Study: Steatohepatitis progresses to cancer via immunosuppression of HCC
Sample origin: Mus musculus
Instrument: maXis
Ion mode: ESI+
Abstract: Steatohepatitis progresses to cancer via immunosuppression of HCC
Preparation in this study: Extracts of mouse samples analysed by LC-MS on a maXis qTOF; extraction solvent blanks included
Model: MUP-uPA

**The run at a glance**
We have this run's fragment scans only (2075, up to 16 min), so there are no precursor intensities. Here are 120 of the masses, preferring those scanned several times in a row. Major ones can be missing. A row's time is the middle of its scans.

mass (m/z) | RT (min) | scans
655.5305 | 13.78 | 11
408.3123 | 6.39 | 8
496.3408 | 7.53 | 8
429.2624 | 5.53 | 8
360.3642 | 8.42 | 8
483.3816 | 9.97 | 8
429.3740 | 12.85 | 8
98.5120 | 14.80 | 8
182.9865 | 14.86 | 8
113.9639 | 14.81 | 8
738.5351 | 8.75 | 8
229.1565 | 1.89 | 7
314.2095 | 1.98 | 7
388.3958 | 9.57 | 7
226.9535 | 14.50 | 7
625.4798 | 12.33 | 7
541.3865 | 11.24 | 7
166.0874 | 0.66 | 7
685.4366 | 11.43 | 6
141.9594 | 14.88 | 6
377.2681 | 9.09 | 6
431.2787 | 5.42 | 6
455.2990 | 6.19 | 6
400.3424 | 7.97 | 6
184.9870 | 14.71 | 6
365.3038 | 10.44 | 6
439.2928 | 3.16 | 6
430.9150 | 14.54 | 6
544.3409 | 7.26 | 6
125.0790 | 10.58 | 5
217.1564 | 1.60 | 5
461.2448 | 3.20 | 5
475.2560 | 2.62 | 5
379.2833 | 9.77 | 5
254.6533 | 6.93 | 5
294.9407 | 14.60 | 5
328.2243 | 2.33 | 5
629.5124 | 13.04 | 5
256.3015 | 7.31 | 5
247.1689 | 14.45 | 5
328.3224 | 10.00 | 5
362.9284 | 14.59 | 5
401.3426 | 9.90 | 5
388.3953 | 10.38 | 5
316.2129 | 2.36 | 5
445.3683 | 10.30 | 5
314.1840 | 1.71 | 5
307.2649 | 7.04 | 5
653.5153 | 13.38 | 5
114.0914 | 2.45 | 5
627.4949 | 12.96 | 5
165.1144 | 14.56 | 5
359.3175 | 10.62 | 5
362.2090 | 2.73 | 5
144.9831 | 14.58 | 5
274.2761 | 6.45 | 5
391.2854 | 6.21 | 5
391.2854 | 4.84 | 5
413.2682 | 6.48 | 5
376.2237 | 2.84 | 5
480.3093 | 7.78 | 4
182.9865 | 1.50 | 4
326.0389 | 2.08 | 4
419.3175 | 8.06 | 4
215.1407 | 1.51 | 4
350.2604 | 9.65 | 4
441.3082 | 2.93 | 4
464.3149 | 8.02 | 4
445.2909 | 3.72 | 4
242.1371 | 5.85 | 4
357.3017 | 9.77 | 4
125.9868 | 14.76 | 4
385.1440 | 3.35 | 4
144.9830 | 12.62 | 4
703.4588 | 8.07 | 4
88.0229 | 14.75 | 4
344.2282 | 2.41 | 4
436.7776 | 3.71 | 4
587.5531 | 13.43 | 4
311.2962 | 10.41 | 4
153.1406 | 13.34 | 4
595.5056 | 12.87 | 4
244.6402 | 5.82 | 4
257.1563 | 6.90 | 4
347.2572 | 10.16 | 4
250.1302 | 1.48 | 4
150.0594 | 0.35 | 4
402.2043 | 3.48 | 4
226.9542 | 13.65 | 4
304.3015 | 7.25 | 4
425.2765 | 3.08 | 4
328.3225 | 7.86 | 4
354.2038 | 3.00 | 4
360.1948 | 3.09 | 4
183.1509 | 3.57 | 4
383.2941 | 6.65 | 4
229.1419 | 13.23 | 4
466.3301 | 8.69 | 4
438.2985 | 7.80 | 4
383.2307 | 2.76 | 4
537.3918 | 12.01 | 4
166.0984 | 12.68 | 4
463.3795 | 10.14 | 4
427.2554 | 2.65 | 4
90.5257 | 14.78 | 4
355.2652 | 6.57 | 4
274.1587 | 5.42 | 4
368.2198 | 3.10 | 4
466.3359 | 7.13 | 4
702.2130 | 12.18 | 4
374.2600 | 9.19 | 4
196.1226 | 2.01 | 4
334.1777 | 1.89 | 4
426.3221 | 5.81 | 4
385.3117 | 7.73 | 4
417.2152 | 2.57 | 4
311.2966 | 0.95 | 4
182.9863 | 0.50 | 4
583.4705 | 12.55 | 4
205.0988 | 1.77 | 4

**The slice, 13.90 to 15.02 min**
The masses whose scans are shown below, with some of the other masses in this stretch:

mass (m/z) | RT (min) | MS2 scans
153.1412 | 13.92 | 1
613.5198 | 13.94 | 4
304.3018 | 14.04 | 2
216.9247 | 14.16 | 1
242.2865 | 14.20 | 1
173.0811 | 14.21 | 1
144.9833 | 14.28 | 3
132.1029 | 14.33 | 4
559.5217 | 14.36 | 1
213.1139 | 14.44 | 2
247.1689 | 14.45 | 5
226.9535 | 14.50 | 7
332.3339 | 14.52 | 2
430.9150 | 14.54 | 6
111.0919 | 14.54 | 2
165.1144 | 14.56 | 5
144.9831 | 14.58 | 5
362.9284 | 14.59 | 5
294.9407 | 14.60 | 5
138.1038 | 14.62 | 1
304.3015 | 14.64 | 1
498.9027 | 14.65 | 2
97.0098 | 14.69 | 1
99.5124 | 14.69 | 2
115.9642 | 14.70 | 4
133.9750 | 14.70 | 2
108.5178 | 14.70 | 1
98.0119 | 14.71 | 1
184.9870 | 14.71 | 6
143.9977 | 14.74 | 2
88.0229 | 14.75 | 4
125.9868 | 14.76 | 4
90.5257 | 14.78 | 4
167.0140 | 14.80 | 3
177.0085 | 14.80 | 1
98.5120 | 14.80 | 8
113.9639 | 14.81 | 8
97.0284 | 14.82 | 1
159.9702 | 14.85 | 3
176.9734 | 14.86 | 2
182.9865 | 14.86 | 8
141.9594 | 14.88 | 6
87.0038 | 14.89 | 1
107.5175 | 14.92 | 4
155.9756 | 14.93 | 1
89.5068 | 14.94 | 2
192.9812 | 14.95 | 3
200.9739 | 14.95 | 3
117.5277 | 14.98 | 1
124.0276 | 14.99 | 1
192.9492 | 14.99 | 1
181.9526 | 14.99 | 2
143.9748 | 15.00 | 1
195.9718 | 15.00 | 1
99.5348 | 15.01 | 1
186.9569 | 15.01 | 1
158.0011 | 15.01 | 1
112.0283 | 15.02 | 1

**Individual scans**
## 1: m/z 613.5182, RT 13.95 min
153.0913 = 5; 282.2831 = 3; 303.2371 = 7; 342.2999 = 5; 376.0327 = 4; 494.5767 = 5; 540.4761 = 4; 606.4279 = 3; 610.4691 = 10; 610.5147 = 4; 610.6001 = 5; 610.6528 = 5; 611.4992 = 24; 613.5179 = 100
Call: Ion formula probably C40H69O4+. A better scan would help confirm this.

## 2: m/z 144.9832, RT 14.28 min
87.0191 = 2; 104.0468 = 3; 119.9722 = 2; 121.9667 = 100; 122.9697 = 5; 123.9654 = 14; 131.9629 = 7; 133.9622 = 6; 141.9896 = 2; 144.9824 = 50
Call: Reads as inorganic or metal-containing ion.

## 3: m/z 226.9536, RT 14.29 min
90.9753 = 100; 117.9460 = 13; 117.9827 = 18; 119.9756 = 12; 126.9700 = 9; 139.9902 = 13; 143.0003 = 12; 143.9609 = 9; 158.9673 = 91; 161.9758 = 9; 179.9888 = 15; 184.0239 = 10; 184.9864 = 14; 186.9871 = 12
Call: Reads as salt cluster ion.

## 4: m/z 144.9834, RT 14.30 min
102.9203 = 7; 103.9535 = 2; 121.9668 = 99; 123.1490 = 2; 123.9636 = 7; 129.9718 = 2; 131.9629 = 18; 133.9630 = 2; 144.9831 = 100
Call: Ion formula probably C5H2N2NaS+. A better scan would help confirm this. Much of the strong signal is not assigned to this ion.

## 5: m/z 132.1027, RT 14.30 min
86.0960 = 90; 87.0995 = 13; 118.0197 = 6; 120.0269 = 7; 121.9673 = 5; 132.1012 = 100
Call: Neutral losses: CH2O2 to 86.0960. Tentatively Leucine, CC(C)CC(N)C(=O)O or a related isomer (C6H13NO2, [M+H]+). A better scan would help confirm this.

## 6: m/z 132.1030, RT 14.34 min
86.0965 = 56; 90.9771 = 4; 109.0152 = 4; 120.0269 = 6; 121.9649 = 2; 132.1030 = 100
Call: Neutral losses: CH2O2 to 86.0965. Likely formula C6H13NO2 ([M+H]+, ion C6H14NO2+).

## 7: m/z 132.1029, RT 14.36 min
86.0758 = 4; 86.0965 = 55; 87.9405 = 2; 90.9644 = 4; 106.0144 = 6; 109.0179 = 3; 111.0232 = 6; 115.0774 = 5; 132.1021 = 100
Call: Neutral losses: CH2O2 to 86.0965. Tentatively Leucine, CC(C)CC(N)C(=O)O or a related isomer (C6H13NO2, [M+H]+). A better scan would help confirm this.

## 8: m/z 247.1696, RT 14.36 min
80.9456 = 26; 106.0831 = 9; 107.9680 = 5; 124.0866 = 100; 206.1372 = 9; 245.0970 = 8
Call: Ion formula probably C16H23O2+. A better scan would help confirm this.

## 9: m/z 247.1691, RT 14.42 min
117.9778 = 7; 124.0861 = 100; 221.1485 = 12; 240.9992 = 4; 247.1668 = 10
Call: Ion formula probably C12H19N6+. A better scan would help confirm this.

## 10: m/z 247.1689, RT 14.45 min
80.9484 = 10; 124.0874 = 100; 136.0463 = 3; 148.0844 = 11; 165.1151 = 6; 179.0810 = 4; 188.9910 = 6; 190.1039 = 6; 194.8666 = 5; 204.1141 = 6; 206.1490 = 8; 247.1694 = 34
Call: Ion formula probably C12H19N6+. A better scan would help confirm this.

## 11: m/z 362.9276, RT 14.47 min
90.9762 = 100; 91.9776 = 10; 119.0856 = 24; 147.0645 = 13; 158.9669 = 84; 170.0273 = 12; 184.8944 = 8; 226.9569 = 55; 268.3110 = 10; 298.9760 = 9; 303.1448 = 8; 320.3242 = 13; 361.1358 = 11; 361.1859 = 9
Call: Reads as salt cluster ion.

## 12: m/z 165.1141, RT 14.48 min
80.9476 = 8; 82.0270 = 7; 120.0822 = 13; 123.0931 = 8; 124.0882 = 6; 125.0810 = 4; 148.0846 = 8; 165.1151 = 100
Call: Ion formula probably C8H13N4+. A better scan would help confirm this.

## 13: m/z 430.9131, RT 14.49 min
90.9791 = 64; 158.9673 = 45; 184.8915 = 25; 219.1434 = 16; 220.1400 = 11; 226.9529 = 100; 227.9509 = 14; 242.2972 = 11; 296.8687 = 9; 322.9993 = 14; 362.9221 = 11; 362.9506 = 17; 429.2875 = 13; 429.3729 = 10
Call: Reads as salt cluster ion. A better scan would help confirm this.

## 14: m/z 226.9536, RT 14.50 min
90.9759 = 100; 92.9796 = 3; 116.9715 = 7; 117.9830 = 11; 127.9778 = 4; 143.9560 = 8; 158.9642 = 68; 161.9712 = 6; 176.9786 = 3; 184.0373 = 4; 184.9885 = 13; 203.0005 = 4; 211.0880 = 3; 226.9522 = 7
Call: Reads as salt cluster ion.

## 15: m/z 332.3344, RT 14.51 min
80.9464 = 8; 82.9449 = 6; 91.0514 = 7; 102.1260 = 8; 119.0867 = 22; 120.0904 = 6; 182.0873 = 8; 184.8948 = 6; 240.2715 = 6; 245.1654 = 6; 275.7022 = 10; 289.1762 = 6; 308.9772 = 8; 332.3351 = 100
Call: Fragments with one fitting formula: 102.1260 C6H16N+.

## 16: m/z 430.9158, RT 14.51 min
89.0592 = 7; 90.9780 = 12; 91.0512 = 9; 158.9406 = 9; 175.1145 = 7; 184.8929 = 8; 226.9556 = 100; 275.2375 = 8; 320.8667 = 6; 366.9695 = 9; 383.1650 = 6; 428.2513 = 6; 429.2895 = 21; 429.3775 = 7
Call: Reads as salt cluster ion. A better scan would help confirm this.

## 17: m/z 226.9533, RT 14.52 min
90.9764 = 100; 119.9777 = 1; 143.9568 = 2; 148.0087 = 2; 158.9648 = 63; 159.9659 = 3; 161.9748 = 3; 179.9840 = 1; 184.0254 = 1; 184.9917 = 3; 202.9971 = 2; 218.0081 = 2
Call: Reads as salt cluster ion.

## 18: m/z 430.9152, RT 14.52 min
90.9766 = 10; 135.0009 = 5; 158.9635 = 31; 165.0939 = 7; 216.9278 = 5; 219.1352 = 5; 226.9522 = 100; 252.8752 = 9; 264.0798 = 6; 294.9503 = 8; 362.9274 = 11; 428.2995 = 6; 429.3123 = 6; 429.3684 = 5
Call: Reads as salt cluster ion.

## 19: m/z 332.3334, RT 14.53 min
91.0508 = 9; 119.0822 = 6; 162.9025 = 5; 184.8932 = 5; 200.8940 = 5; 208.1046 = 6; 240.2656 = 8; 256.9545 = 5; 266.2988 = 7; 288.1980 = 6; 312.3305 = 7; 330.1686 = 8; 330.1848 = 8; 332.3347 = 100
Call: Ion formula probably C23H42N+. A better scan would help confirm this.

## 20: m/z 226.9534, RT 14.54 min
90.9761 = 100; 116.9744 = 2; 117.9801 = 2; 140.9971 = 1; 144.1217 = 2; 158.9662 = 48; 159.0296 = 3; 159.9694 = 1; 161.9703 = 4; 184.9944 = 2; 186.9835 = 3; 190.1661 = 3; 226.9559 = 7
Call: Reads as salt cluster ion.

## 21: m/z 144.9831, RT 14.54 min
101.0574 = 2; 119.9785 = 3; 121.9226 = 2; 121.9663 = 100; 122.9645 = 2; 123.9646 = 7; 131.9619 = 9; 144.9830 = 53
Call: Ion formula probably C5H2N2NaS+. A better scan would help confirm this. Much of the strong signal is not assigned to this ion.

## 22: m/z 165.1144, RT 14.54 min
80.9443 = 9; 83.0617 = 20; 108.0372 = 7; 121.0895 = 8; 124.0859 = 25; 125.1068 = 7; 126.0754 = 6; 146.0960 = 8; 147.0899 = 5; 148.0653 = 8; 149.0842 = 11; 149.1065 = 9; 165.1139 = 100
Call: Ion formula C8H13N4+; adduct and structure open. A better scan would help confirm this.

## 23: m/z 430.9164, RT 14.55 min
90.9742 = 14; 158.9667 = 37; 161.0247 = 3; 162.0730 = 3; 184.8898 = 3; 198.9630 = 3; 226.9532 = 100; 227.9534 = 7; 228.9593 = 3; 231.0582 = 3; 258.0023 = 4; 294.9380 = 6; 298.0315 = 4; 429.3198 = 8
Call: Reads as salt cluster ion.

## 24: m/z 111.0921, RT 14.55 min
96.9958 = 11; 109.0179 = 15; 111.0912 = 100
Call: Ion formula probably C6H11N2+. A better scan would help confirm this.

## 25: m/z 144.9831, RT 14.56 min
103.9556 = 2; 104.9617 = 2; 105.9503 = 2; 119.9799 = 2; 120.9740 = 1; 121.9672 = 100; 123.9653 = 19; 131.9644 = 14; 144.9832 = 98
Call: Ion formula probably C5H2N2NaS+. A better scan would help confirm this. Much of the strong signal is not assigned to this ion.

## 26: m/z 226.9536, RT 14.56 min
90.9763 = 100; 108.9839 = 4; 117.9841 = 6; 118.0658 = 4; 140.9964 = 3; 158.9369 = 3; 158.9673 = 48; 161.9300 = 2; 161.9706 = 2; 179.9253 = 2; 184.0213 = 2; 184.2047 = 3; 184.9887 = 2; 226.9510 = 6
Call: Reads as salt cluster ion. A better scan would help confirm this.

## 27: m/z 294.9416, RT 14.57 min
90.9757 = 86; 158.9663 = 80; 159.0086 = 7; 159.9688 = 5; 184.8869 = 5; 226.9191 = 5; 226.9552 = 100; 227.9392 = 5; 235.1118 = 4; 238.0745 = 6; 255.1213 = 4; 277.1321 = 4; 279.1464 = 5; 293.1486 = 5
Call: Reads as salt cluster ion.

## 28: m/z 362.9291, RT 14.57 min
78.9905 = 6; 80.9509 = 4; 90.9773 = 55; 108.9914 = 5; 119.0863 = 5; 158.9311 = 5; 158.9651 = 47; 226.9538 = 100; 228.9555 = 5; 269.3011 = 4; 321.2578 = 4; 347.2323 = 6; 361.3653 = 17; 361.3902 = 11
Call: Reads as salt cluster ion.

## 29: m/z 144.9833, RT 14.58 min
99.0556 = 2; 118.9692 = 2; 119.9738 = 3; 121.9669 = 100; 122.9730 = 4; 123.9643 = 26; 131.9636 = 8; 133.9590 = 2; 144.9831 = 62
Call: Ion formula probably C5H2N2NaS+. A better scan would help confirm this. Much of the strong signal is not assigned to this ion.

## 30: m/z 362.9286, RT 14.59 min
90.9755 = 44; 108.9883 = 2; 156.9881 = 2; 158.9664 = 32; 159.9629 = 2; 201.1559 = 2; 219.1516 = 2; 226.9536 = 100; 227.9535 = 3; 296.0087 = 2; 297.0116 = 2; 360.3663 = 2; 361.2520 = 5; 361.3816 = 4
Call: Reads as salt cluster ion.

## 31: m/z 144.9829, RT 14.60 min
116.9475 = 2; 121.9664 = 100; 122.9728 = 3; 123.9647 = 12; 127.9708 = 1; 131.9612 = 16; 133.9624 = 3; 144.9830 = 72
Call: Ion formula probably C5H2N2NaS+. A better scan would help confirm this. Much of the strong signal is not assigned to this ion.

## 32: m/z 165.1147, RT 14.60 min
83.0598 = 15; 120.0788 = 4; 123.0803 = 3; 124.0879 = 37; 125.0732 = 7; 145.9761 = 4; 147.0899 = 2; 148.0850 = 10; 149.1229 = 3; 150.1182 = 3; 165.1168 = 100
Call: Tentative formulas, best first: C8H13N4+ 0.53. The first would be C8H12N4 as [M+H]+.

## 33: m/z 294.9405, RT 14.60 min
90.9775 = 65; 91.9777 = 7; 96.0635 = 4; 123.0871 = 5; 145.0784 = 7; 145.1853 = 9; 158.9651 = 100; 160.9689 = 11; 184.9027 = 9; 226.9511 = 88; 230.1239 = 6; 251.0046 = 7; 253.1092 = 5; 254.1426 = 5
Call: Reads as salt cluster ion.

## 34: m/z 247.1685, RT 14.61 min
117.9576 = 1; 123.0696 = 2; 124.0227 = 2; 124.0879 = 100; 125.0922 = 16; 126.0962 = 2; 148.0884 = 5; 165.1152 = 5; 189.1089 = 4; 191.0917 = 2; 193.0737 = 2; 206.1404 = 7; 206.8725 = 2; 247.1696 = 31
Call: Ion formula C12H19N6+; adduct and structure open. A better scan would help confirm this.

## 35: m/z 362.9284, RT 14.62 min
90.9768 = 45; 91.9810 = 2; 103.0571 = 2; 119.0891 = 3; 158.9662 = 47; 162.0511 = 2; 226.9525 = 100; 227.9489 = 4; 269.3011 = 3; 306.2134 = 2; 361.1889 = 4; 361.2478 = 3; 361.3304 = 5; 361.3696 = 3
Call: Reads as salt cluster ion.

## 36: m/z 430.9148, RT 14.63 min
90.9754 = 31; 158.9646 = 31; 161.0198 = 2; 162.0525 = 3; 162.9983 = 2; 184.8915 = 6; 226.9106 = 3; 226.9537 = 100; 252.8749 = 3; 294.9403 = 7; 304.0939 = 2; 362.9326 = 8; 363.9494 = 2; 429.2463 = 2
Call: Reads as salt cluster ion.

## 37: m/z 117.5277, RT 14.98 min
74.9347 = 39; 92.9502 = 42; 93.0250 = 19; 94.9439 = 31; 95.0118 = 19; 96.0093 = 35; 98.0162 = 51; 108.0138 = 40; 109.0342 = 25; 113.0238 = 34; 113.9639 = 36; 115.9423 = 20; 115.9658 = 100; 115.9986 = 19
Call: No annotation.

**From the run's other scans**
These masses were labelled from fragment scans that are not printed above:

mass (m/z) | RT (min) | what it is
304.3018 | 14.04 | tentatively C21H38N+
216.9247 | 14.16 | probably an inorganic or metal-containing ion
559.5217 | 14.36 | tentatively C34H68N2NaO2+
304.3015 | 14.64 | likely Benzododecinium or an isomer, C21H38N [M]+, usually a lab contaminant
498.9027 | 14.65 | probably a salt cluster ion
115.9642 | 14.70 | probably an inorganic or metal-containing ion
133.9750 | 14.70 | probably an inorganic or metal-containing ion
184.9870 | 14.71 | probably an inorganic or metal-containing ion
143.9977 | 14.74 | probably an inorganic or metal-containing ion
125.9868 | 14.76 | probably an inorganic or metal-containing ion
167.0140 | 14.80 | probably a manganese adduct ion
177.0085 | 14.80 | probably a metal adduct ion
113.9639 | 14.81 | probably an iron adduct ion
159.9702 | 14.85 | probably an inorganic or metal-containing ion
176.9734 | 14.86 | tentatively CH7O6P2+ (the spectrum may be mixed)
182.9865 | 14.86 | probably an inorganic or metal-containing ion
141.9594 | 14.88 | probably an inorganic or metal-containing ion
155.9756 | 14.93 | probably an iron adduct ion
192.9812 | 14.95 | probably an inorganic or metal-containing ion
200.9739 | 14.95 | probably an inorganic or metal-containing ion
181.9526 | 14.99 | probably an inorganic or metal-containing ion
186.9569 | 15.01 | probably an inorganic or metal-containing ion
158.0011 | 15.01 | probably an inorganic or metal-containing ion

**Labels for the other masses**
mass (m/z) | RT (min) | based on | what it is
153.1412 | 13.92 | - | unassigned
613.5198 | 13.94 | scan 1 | tentatively C40H69O4+
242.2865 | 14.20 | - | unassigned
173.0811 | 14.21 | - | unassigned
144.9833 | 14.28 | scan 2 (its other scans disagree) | probably an inorganic or metal-containing ion
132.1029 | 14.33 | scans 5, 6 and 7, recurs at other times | tentatively Leucine or an isomer, C6H13NO2 [M+H]+ (perhaps background, or a peak's tail)
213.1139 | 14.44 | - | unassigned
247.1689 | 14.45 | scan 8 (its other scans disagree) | tentatively C16H23O2+
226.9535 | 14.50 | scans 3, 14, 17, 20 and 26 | probably a salt cluster ion
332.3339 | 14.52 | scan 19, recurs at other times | tentatively C23H42N+ (perhaps background, or a peak's tail)
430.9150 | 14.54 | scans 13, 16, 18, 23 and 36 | probably a salt cluster ion
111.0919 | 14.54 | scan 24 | tentatively C6H11N2+
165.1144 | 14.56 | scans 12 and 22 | tentatively C8H13N4+
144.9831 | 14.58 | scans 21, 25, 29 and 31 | tentatively C5H2N2NaS+ (the spectrum may be mixed)
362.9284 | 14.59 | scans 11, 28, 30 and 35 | probably a salt cluster ion
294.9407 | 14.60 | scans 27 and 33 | probably a salt cluster ion
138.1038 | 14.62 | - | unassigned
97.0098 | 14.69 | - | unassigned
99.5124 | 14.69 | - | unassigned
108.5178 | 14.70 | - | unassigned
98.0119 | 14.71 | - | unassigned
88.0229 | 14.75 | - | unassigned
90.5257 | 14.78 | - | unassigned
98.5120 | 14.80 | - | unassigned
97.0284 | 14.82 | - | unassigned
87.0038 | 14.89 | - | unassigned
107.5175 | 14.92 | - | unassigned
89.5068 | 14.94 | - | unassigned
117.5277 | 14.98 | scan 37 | unassigned
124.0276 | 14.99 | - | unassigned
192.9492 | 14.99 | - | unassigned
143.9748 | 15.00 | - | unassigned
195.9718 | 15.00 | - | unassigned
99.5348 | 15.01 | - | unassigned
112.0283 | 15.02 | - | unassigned